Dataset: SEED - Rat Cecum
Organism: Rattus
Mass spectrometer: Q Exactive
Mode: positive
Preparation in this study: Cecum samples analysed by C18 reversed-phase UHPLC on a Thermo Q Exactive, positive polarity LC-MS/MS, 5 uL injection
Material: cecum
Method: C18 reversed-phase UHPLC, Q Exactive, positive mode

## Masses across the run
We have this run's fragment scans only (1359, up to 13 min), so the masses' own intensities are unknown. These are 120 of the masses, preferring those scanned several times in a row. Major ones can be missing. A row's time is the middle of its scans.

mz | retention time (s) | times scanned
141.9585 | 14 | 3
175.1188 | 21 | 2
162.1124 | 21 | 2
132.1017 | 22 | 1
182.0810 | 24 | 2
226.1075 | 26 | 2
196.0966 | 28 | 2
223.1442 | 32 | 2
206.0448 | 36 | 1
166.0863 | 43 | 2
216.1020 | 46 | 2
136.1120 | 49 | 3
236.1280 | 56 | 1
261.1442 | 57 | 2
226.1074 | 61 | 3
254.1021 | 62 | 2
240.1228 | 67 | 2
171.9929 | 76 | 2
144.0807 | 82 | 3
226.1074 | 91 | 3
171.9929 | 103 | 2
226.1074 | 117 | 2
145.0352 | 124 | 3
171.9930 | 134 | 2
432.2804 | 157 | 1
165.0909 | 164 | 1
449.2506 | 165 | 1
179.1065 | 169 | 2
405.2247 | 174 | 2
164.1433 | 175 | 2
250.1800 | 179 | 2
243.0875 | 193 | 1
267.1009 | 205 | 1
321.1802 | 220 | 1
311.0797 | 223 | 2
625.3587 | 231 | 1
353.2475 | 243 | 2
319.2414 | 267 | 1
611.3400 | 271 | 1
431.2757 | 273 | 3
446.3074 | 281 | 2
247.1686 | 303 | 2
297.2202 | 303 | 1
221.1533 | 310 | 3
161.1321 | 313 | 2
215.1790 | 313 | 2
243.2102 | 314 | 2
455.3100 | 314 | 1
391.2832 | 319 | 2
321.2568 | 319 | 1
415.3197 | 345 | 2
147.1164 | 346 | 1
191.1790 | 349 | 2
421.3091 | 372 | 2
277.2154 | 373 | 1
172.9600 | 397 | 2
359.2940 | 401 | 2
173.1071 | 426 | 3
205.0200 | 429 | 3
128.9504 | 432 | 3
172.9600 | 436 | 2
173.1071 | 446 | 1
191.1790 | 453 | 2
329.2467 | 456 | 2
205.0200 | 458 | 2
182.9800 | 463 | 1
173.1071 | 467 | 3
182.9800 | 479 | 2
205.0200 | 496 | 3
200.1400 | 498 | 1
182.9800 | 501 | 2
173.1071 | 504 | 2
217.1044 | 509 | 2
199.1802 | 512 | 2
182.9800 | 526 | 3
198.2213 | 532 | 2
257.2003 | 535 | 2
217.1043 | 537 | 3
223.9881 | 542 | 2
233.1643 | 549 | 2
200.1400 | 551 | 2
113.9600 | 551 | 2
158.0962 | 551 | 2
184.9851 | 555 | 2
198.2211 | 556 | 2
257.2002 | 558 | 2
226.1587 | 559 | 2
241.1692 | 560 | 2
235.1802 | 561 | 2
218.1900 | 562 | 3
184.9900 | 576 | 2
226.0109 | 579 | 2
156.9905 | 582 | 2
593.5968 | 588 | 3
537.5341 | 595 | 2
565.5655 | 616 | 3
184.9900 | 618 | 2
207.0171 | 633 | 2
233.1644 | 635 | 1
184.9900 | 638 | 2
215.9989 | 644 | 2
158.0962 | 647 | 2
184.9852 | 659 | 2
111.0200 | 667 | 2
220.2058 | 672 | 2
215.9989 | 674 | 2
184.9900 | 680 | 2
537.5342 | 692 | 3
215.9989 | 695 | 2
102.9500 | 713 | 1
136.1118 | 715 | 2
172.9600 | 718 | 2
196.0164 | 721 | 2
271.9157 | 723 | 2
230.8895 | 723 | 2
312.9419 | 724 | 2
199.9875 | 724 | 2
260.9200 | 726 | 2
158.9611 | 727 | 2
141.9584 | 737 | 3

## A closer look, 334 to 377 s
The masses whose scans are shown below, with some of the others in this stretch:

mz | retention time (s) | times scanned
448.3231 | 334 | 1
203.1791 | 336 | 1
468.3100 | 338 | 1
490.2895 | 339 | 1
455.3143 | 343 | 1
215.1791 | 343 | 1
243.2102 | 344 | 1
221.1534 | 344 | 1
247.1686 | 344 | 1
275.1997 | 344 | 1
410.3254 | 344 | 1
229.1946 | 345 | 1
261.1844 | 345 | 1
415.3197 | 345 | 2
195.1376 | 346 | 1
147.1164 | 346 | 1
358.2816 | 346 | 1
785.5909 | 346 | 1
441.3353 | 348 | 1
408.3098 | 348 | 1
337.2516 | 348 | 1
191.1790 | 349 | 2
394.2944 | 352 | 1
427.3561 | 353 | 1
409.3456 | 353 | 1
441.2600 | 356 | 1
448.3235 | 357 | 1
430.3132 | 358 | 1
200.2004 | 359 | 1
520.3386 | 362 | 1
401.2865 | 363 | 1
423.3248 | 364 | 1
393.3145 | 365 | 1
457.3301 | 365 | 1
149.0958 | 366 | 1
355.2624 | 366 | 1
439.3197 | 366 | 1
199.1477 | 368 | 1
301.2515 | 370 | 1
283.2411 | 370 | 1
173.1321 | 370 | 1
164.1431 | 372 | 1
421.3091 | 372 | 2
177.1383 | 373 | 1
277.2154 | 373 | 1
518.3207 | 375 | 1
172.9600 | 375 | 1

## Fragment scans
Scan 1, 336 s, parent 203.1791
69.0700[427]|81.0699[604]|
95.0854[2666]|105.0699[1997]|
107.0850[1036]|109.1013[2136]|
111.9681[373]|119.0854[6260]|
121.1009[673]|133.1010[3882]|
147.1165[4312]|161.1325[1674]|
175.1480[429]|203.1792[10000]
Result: Composition C15H23+; not identified further.
Fragment ions: m/z 69.0700 C5H9+; m/z 81.0699 C6H9+; m/z 95.0854 C7H11+; m/z 105.0699 C8H9+ (C7H14 lost); m/z 107.0850 C8H11+ (C7H12 lost); m/z 109.1013 C8H13+ (C7H10 lost); m/z 119.0854 C9H11+ (C6H12 lost); m/z 121.1009 C9H13+ (C6H10 lost); m/z 133.1010 C10H13+ (C5H10 lost); m/z 147.1165 C11H15+ (C4H8 lost); m/z 161.1325 C12H17+ (C3H6 lost); m/z 175.1480 C13H19+ (C2H4 lost); m/z 203.1792 precursor

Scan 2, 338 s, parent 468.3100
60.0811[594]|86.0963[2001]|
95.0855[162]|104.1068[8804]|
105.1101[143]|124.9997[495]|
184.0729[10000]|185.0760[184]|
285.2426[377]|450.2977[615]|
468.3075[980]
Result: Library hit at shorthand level: LPC 14:0 | C22H47NO7P | [M]+.
Fragment ions: m/z 60.0811 C3H10N+; m/z 86.0963 C5H12N+; m/z 104.1068 C5H14NO+; m/z 124.9997 C2H6O4P+; m/z 184.0729 C5H15NO4P+; m/z 285.2426 C17H33O3+; m/z 450.2977 C22H45NO6P+ (H2O lost); m/z 468.3075 precursor

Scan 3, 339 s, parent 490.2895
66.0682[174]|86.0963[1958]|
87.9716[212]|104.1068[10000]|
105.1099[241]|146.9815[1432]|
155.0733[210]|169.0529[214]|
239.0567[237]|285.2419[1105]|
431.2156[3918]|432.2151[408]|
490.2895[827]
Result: Lipid LPC 14:0 (C22H46NO7P, [M+Na]+), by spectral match.
Fragment ions: m/z 86.0963 C5H12N+; m/z 104.1068 C5H14NO+; m/z 146.9815 C2H5NaO4P+; m/z 285.2419 C17H33O3+; m/z 431.2156 C19H37NaO7P+ (C3H9N lost); m/z 490.2895 precursor

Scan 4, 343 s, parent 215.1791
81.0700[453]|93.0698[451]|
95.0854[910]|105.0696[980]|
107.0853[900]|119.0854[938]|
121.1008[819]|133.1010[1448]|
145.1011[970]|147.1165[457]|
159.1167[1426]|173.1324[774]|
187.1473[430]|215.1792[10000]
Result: Composition C16H23+; not identified further.
Fragment ions: m/z 81.0700 C6H9+; m/z 93.0698 C7H9+; m/z 95.0854 C7H11+; m/z 105.0696 C8H9+; m/z 107.0853 C8H11+; m/z 119.0854 C9H11+ (C7H12 lost); m/z 121.1008 C9H13+ (C7H10 lost); m/z 133.1010 C10H13+ (C6H10 lost); m/z 145.1011 C11H13+ (C5H10 lost); m/z 147.1165 C11H15+ (C5H8 lost); m/z 159.1167 C12H15+ (C4H8 lost); m/z 173.1324 C13H17+ (C3H6 lost); m/z 187.1473 C14H19+ (C2H4 lost); m/z 215.1792 precursor

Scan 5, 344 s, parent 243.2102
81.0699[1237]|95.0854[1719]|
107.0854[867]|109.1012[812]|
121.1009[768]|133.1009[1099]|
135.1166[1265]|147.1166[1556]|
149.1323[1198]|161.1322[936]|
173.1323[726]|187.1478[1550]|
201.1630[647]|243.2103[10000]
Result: Composition C18H27+; not identified further.
Fragment ions: m/z 81.0699 C6H9+; m/z 95.0854 C7H11+; m/z 107.0854 C8H11+; m/z 109.1012 C8H13+; m/z 121.1009 C9H13+; m/z 133.1009 C10H13+; m/z 135.1166 C10H15+; m/z 147.1166 C11H15+ (C7H12 lost); m/z 149.1323 C11H17+ (C7H10 lost); m/z 161.1322 C12H17+ (C6H10 lost); m/z 173.1323 C13H17+ (C5H10 lost); m/z 187.1478 C14H19+ (C4H8 lost); m/z 201.1630 C15H21+ (C3H6 lost); m/z 243.2103 precursor

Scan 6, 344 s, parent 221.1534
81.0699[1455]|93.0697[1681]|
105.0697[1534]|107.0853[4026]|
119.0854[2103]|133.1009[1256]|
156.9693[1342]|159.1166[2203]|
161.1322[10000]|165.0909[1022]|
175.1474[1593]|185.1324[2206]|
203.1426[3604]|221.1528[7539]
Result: Composition C14H21O2+; not identified further.
Fragment ions: m/z 81.0699 C6H9+; m/z 93.0697 C7H9+; m/z 105.0697 C8H9+; m/z 107.0853 C8H11+; m/z 119.0854 C9H11+; m/z 133.1009 C10H13+ (C4H8O2 lost); m/z 159.1166 C12H15+ (C2H6O2 lost); m/z 161.1322 C12H17+ (C2H4O2 lost); m/z 165.0909 C10H13O2+ (C4H8 lost); m/z 175.1474 C13H19+ (CH2O2 lost); m/z 185.1324 C14H17+ (2 H2O lost); m/z 203.1426 C14H19O+ (H2O lost); m/z 221.1528 precursor

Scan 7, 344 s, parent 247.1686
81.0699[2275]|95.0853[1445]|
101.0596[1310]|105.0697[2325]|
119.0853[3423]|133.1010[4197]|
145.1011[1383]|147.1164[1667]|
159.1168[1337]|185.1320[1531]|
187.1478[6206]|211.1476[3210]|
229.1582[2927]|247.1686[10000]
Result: Composition C16H23O2+; not identified further.
Fragment ions: m/z 81.0699 C6H9+; m/z 95.0853 C7H11+; m/z 101.0596 C5H9O2+; m/z 105.0697 C8H9+; m/z 119.0853 C9H11+; m/z 133.1010 C10H13+; m/z 145.1011 C11H13+; m/z 147.1164 C11H15+; m/z 159.1168 C12H15+ (C4H8O2 lost); m/z 185.1320 C14H17+ (C2H6O2 lost); m/z 187.1478 C14H19+ (C2H4O2 lost); m/z 211.1476 C16H19+ (2 H2O lost); m/z 229.1582 C16H21O+ (H2O lost); m/z 247.1686 precursor

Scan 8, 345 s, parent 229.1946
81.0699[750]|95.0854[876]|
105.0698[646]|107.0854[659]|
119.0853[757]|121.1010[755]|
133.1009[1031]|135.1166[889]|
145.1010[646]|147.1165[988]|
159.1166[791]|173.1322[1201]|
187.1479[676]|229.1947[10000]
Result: Composition C17H25+; not identified further.
Fragment ions: m/z 81.0699 C6H9+; m/z 95.0854 C7H11+; m/z 105.0698 C8H9+; m/z 107.0854 C8H11+; m/z 119.0853 C9H11+; m/z 121.1010 C9H13+; m/z 133.1009 C10H13+ (C7H12 lost); m/z 135.1166 C10H15+ (C7H10 lost); m/z 145.1010 C11H13+ (C6H12 lost); m/z 147.1165 C11H15+ (C6H10 lost); m/z 159.1166 C12H15+ (C5H10 lost); m/z 173.1322 C13H17+ (C4H8 lost); m/z 187.1479 C14H19+ (C3H6 lost); m/z 229.1947 precursor

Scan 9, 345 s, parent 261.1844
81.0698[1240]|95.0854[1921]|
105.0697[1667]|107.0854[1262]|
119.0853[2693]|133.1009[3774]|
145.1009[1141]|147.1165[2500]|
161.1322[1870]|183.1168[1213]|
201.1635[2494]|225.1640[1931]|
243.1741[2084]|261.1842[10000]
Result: Composition C17H25O2+; not identified further. May be an in-source fragment.
Fragment ions: m/z 81.0698 C6H9+; m/z 95.0854 C7H11+; m/z 105.0697 C8H9+; m/z 107.0854 C8H11+; m/z 119.0853 C9H11+; m/z 133.1009 C10H13+; m/z 145.1009 C11H13+; m/z 147.1165 C11H15+; m/z 161.1322 C12H17+; m/z 183.1168 C14H15+; m/z 201.1635 C15H21+ (C2H4O2 lost); m/z 225.1640 C17H21+ (2 H2O lost); m/z 243.1741 C17H23O+ (H2O lost); m/z 261.1842 precursor

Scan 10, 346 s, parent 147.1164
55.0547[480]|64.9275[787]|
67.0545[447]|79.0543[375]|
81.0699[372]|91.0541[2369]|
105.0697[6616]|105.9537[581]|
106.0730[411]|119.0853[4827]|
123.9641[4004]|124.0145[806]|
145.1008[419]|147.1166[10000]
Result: Composition C11H15+; not identified further.
Fragment ions: m/z 55.0547 C4H7+ (C7H8 lost); m/z 67.0545 C5H7+ (C6H8 lost); m/z 79.0543 C6H7+ (C5H8 lost); m/z 81.0699 C6H9+ (C5H6 lost); m/z 91.0541 C7H7+ (C4H8 lost); m/z 105.0697 C8H9+ (C3H6 lost); m/z 119.0853 C9H11+ (C2H4 lost); m/z 147.1166 precursor

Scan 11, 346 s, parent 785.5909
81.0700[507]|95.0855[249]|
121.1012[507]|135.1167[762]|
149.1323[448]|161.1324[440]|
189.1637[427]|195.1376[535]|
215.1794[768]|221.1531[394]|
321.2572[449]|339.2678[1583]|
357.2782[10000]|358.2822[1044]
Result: Composition C48H81O8+; not identified further. Class: Steroids and steroid derivatives.
Fragment ions: m/z 81.0700 C6H9+; m/z 121.1012 C9H13+; m/z 135.1167 C10H15+; m/z 149.1323 C11H17+; m/z 161.1324 C12H17+; m/z 189.1637 C14H21+; m/z 195.1376 C12H19O2+; m/z 215.1794 C16H23+; m/z 321.2572 C24H33+; m/z 339.2678 C24H35O+; m/z 357.2782 C24H37O2+

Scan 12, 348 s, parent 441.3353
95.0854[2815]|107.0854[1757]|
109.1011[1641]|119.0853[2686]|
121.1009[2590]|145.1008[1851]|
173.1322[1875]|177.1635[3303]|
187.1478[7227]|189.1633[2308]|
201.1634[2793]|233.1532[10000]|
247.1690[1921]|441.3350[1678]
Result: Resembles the [M+H]+ spectrum of 3-Hydroxy-11-ursen-28,13-olide (CC1CCC23CCC4(C)C5(C)CCC6C(C)(C)C(O)CCC6(C)C5C=CC4(OC2=O)C3C1C, m/z 455.3520); the precursor differs by -CH2. Ion C29H45O3+, neutral C29H44O3. Treat the relationship as a lead only.
Fragment ions: m/z 95.0854 C7H11+; m/z 107.0854 C8H11+; m/z 109.1011 C8H13+; m/z 119.0853 C9H11+; m/z 121.1009 C9H13+; m/z 145.1008 C11H13+; m/z 173.1322 C13H17+; m/z 177.1635 C13H21+; m/z 187.1478 C14H19+; m/z 189.1633 C14H21+; m/z 201.1634 C15H21+; m/z 233.1532 C15H21O2+; m/z 247.1690 C16H23O2+; m/z 441.3350 precursor

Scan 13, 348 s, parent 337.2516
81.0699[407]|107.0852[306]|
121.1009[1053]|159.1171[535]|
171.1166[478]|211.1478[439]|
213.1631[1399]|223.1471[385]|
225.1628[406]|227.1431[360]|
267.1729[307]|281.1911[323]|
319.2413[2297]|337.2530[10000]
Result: Best ion formula, uncertain: C24H33O+.
Fragment ions: m/z 81.0699 C6H9+; m/z 107.0852 C8H11+; m/z 121.1009 C9H13+; m/z 159.1171 C12H15+; m/z 171.1166 C13H15+; m/z 211.1478 C16H19+; m/z 213.1631 C16H21+; m/z 223.1471 C17H19+; m/z 225.1628 C17H21+; m/z 227.1431 C16H19O+; m/z 267.1729 C19H23O+ (C5H10 lost); m/z 319.2413 C24H31+ (H2O lost); m/z 337.2530 precursor

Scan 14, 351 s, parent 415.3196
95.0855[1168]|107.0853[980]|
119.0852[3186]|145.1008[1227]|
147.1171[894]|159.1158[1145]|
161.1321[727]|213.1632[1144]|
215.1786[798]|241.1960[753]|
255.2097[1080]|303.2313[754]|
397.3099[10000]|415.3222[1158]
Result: Composition C27H43O3+; not identified further.
Fragment ions: m/z 95.0855 C7H11+; m/z 107.0853 C8H11+; m/z 119.0852 C9H11+; m/z 145.1008 C11H13+; m/z 147.1171 C11H15+; m/z 159.1158 C12H15+; m/z 161.1321 C12H17+; m/z 213.1632 C16H21+; m/z 215.1786 C16H23+; m/z 255.2097 C19H27+; m/z 303.2313 C20H31O2+; m/z 397.3099 C27H41O2+ (H2O lost); m/z 415.3222 precursor

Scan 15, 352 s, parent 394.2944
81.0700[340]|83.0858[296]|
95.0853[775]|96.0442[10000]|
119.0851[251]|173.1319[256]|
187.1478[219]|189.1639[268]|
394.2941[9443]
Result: Composition C23H40NO4+; not identified further. Another ion of the same compound would help confirm this.
Fragment ions: m/z 95.0853 C7H11+; m/z 96.0442 C5H6NO+; m/z 394.2941 precursor

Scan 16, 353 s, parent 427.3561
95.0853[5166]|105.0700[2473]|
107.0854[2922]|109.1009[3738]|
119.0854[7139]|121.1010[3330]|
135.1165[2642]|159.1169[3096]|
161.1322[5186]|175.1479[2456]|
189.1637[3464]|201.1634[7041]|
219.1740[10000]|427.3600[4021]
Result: Composition C29H47O2+; not identified further.
Fragment ions: m/z 95.0853 C7H11+; m/z 105.0700 C8H9+; m/z 107.0854 C8H11+; m/z 109.1009 C8H13+; m/z 119.0854 C9H11+; m/z 121.1010 C9H13+; m/z 135.1165 C10H15+; m/z 159.1169 C12H15+; m/z 161.1322 C12H17+; m/z 175.1479 C13H19+; m/z 189.1637 C14H21+; m/z 201.1634 C15H21+; m/z 219.1740 C15H23O+; m/z 427.3600 precursor

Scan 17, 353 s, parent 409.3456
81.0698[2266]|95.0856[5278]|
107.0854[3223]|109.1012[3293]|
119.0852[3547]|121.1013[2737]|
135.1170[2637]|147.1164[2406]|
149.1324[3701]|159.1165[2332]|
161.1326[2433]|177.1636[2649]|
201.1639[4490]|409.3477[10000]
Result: Composition C29H45O+; not identified further.
Fragment ions: m/z 81.0698 C6H9+; m/z 95.0856 C7H11+; m/z 107.0854 C8H11+; m/z 109.1012 C8H13+; m/z 119.0852 C9H11+; m/z 121.1013 C9H13+; m/z 135.1170 C10H15+; m/z 147.1164 C11H15+; m/z 149.1324 C11H17+; m/z 159.1165 C12H15+; m/z 161.1326 C12H17+; m/z 177.1636 C13H21+; m/z 201.1639 C15H21+; m/z 409.3477 precursor

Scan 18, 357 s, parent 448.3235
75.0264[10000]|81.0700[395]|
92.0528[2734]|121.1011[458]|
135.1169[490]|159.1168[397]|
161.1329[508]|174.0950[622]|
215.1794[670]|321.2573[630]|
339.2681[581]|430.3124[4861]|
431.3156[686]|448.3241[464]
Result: Best ion formula, uncertain: C27H46NO2S+.
Ranked candidates for C27H47NO3S [M+H-H2O]+: CSCCNC(=O)CCC(C)C1CCC2C3C(O)CC4CC(O)CCC4(C)C3CCC12C (0.41); CSCCNC(=O)CCC(C)C1CCC2C3CCC4CC(O)CCC4(C)C3CC(O)C12C (0.05); something else (0.54)
Fragment ions: m/z 75.0264 C3H7S+; m/z 92.0528 C3H10NS+; m/z 121.1011 C9H13+; m/z 135.1169 C10H15+; m/z 161.1329 C12H17+; m/z 174.0950 C8H16NOS+; m/z 215.1794 C16H23+; m/z 321.2573 C24H33+; m/z 339.2681 C24H35O+; m/z 430.3124 C27H44NOS+ (H2O lost); m/z 448.3241 precursor

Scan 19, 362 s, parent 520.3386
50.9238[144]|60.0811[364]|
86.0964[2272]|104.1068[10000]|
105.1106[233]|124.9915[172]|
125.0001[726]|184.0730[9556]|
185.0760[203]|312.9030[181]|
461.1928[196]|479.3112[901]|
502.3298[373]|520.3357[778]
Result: [M+H]+ of LPC 18:2, C26H50NO7P (rule-based lipid annotation).
Fragment ions: m/z 86.0964 C5H12N+; m/z 104.1068 C5H14NO+; m/z 125.0001 C2H6O4P+; m/z 184.0730 C5H15NO4P+; m/z 479.3112 C24H48O7P+ (C2H3N lost); m/z 520.3357 precursor

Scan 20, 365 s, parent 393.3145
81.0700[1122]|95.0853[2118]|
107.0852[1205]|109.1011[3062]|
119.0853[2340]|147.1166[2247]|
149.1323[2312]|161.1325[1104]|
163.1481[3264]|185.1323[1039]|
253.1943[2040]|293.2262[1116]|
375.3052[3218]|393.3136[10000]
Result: Composition C28H41O+; not identified further.
Fragment ions: m/z 81.0700 C6H9+; m/z 95.0853 C7H11+; m/z 107.0852 C8H11+; m/z 109.1011 C8H13+; m/z 119.0853 C9H11+; m/z 147.1166 C11H15+; m/z 149.1323 C11H17+; m/z 161.1325 C12H17+; m/z 163.1481 C12H19+; m/z 185.1323 C14H17+; m/z 253.1943 C19H25+; m/z 293.2262 C22H29+; m/z 375.3052 C28H39+ (H2O lost); m/z 393.3136 precursor

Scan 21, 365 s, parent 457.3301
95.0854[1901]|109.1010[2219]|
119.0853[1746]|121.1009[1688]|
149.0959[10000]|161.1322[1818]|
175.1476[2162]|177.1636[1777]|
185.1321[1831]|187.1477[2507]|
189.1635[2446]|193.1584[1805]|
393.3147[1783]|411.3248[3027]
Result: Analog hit: Betulonic acid | C=C(C)C1CCC2(C(=O)O)CCC3(C)C(CCC4C5(C)CCC(=O)C(C)(C)C5CCC43C)C12 | [M+H]+ | delta +1.9793 | +O -CH2. Formula C29H44O4, [M+H]+. Treat the relationship as a lead only.
Fragment ions: m/z 95.0854 C7H11+; m/z 109.1010 C8H13+; m/z 119.0853 C9H11+; m/z 121.1009 C9H13+; m/z 149.0959 C10H13O+; m/z 161.1322 C12H17+; m/z 175.1476 C13H19+; m/z 177.1636 C13H21+; m/z 185.1321 C14H17+; m/z 187.1477 C14H19+; m/z 189.1635 C14H21+; m/z 193.1584 C13H21O+; m/z 393.3147 C28H41O+ (CH2O2 + H2O lost); m/z 411.3248 C28H43O2+ (CH2O2 lost)

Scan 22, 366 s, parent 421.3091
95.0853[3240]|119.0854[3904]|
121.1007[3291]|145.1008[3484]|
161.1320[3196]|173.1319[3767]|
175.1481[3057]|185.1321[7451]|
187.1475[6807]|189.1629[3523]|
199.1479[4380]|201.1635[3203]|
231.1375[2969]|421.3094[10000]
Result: Composition C29H41O2+; not identified further.
Fragment ions: m/z 95.0853 C7H11+; m/z 119.0854 C9H11+; m/z 121.1007 C9H13+; m/z 145.1008 C11H13+; m/z 161.1320 C12H17+; m/z 173.1319 C13H17+; m/z 175.1481 C13H19+; m/z 185.1321 C14H17+; m/z 187.1475 C14H19+; m/z 189.1629 C14H21+; m/z 199.1479 C15H19+; m/z 201.1635 C15H21+; m/z 231.1375 C15H19O2+; m/z 421.3094 precursor

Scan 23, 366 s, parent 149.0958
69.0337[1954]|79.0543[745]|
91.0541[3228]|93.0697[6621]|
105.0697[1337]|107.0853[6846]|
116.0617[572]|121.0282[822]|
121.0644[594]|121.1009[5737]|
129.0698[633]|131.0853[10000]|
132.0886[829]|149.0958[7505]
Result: Composition C10H13O+; not identified further.
Fragment ions: m/z 69.0337 C4H5O+ (C6H8 lost); m/z 79.0543 C6H7+ (C4H6O lost); m/z 91.0541 C7H7+ (C3H6O lost); m/z 93.0697 C7H9+ (C3H4O lost); m/z 105.0697 C8H9+ (C2H4O lost); m/z 107.0853 C8H11+ (C2H2O lost); m/z 121.0644 C8H9O+ (C2H4 lost); m/z 121.1009 C9H13+ (CO lost); m/z 131.0853 C10H11+ (H2O lost); m/z 149.0958 precursor

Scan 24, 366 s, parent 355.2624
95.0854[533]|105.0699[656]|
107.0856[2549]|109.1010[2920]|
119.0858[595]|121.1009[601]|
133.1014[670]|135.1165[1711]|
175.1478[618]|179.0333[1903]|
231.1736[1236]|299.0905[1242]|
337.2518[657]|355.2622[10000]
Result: Composition C24H35O2+; not identified further.
Fragment ions: m/z 95.0854 C7H11+; m/z 105.0699 C8H9+; m/z 107.0856 C8H11+; m/z 109.1010 C8H13+; m/z 119.0858 C9H11+; m/z 121.1009 C9H13+; m/z 133.1014 C10H13+; m/z 135.1165 C10H15+; m/z 175.1478 C13H19+; m/z 231.1736 C16H23O+; m/z 337.2518 C24H33O+ (H2O lost); m/z 355.2622 precursor

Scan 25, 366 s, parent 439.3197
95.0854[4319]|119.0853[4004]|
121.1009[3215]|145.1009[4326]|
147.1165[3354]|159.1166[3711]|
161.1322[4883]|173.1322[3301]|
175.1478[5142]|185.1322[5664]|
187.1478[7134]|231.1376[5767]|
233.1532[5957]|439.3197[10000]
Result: Appears at about the same time as scan 21, and the two masses fit one molecule, C29H44O4, as [M+H]+ there and [M+H-H2O]+ here. The ion is then C29H43O3+.
Fragment ions: m/z 95.0854 C7H11+; m/z 119.0853 C9H11+; m/z 121.1009 C9H13+; m/z 145.1009 C11H13+; m/z 147.1165 C11H15+; m/z 159.1166 C12H15+; m/z 161.1322 C12H17+; m/z 173.1322 C13H17+; m/z 175.1478 C13H19+; m/z 185.1322 C14H17+; m/z 187.1478 C14H19+; m/z 231.1376 C15H19O2+; m/z 439.3197 precursor

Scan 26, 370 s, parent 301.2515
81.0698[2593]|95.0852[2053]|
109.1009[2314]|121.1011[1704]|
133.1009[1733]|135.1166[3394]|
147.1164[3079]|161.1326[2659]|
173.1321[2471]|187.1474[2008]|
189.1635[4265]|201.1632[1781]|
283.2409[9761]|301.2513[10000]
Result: Composition C21H33O+; not identified further.
Fragment ions: m/z 81.0698 C6H9+; m/z 95.0852 C7H11+; m/z 109.1009 C8H13+; m/z 121.1011 C9H13+; m/z 133.1009 C10H13+; m/z 135.1166 C10H15+; m/z 147.1164 C11H15+; m/z 161.1326 C12H17+; m/z 173.1321 C13H17+; m/z 187.1474 C14H19+; m/z 189.1635 C14H21+; m/z 201.1632 C15H21+; m/z 283.2409 C21H31+ (H2O lost); m/z 301.2513 precursor

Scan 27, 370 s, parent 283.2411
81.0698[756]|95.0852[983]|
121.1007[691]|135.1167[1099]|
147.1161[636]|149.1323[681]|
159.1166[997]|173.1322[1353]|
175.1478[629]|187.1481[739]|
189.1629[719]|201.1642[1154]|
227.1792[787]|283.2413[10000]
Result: Composition C21H31+; not identified further.
Ranked candidates for C21H34O2 [M+H-2H2O]+: C=CC1CCC2C3C(O)CC4CC(O)CCC4(C)C3CCC12C (0.16); C=CC1CCC2C3CCC4CC(O)CCC4(C)C3CC(O)C12C (0.09); something else (0.75)
Fragment ions: m/z 81.0698 C6H9+; m/z 95.0852 C7H11+; m/z 121.1007 C9H13+; m/z 135.1167 C10H15+; m/z 147.1161 C11H15+; m/z 149.1323 C11H17+; m/z 159.1166 C12H15+; m/z 173.1322 C13H17+; m/z 175.1478 C13H19+; m/z 187.1481 C14H19+ (C7H12 lost); m/z 189.1629 C14H21+ (C7H10 lost); m/z 201.1642 C15H21+ (C6H10 lost); m/z 227.1792 C17H23+ (C4H8 lost); m/z 283.2413 precursor

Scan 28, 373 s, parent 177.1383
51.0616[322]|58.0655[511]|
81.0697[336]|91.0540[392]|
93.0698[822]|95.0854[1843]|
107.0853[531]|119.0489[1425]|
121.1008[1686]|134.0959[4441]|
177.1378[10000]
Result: Likely formula C11H16N2 ([M+H]+, ion C11H17N2+).
Ranked candidates for C11H16N2 [M+H]+: 1-(3-Methylphenyl)piperazine, Cc1cccc(N2CCNCC2)c1 (0.10); 1-(4-methylphenyl)piperazine, Cc1ccc(N2CCNCC2)cc1 (0.06); Ortho-Methylphenylpiperazine, Cc1ccccc1N1CCNCC1 (0.04); something else (0.80)
Fragment ions: m/z 58.0655 C3H8N+; m/z 81.0697 C6H9+ (C5H8N2 lost); m/z 91.0540 C7H7+ (C4H10N2 lost); m/z 93.0698 C7H9+ (C4H8N2 lost); m/z 95.0854 C7H11+ (C4H6N2 lost); m/z 107.0853 C8H11+ (C3H6N2 lost); m/z 121.1008 C9H13+ (C2H4N2 lost); m/z 134.0959 C9H12N+ (C2H5N lost); m/z 177.1378 precursor

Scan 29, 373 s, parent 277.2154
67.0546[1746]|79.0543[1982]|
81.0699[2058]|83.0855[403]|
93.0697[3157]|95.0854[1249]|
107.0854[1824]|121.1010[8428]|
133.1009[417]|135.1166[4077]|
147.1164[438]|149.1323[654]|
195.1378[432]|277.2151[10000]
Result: Composition C18H29O2+; not identified further. Class: Fatty Acyls.
Fragment ions: m/z 67.0546 C5H7+; m/z 79.0543 C6H7+; m/z 81.0699 C6H9+; m/z 83.0855 C6H11+; m/z 93.0697 C7H9+; m/z 95.0854 C7H11+; m/z 107.0854 C8H11+; m/z 121.1010 C9H13+; m/z 133.1009 C10H13+; m/z 135.1166 C10H15+; m/z 147.1164 C11H15+; m/z 149.1323 C11H17+; m/z 195.1378 C12H19O2+ (C6H10 lost); m/z 277.2151 precursor

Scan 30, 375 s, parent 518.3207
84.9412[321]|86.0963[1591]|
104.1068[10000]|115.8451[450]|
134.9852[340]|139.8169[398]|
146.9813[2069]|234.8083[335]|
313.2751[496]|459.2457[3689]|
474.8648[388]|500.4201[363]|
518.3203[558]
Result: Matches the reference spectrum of LPC 16:0: C24H50NO7P, ion [M+Na]+. Branching and the place of the chain on the backbone are not determined.
Fragment ions: m/z 86.0963 C5H12N+; m/z 104.1068 C5H14NO+; m/z 146.9813 C2H5NaO4P+; m/z 459.2457 C21H41NaO7P+ (C3H9N lost); m/z 518.3203 precursor

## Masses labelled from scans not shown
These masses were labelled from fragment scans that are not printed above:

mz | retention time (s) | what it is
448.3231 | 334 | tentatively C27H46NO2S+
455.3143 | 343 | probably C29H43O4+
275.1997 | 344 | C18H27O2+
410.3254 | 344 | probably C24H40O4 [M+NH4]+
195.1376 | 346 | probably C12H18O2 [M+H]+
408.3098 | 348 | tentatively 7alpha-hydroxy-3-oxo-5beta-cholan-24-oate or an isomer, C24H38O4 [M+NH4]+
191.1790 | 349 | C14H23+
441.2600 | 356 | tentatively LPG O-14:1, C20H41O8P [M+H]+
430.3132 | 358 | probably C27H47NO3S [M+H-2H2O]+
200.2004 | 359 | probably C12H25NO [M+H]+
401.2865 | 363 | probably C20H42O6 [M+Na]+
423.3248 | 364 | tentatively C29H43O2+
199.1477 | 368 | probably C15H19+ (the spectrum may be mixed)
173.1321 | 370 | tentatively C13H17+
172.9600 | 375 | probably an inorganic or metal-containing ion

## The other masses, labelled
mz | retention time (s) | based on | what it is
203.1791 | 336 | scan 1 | C15H23+
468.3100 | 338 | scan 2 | putatively LPC 14:0, C22H47NO7P [M]+
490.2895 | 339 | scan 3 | putatively LPC 14:0, C22H46NO7P [M+Na]+
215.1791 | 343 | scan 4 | C16H23+
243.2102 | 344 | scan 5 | C18H27+
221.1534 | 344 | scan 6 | C14H21O2+
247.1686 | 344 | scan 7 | C16H23O2+
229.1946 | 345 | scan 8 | C17H25+
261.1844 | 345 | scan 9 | C17H25O2+
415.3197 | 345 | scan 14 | C27H43O3+
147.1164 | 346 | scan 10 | C11H15+
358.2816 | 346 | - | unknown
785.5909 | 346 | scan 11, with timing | probably [2M+H]+ of the molecule that gives 410.3254 (C24H40O4)
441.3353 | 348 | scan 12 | probably C29H44O3 [M+H]+
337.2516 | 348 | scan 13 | tentatively C24H33O+
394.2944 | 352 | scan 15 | probably C23H40NO4+
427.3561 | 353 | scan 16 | C29H47O2+
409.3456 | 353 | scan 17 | C29H45O+
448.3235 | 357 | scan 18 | tentatively C27H46NO2S+
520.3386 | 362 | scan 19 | LPC 18:2, C26H50NO7P [M+H]+
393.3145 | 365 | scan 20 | C28H41O+
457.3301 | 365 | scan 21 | probably C29H44O4 [M+H]+
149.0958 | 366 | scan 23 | C10H13O+
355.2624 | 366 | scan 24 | C24H35O2+
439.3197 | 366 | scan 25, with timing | probably [M+H-H2O]+ of the molecule that gives 457.3301 (C29H44O4)
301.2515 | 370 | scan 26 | C21H33O+
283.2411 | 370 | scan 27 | C21H31+
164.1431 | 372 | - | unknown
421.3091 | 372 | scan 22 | C29H41O2+
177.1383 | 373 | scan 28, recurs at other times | probably C11H16N2 [M+H]+ (perhaps background, or a peak's tail)
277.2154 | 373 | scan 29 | C18H29O2+
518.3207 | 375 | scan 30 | putatively LPC 16:0, C24H50NO7P [M+Na]+

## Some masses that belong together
- At 344 s, 2 masses probably come from one molecule, C24H40O4: 410.3254 [M+NH4]+ and 785.5909 [2M+H]+.
- At 365 s, 2 masses probably come from one molecule, C29H44O4: 457.3301 [M+H]+ and 439.3197 [M+H-H2O]+.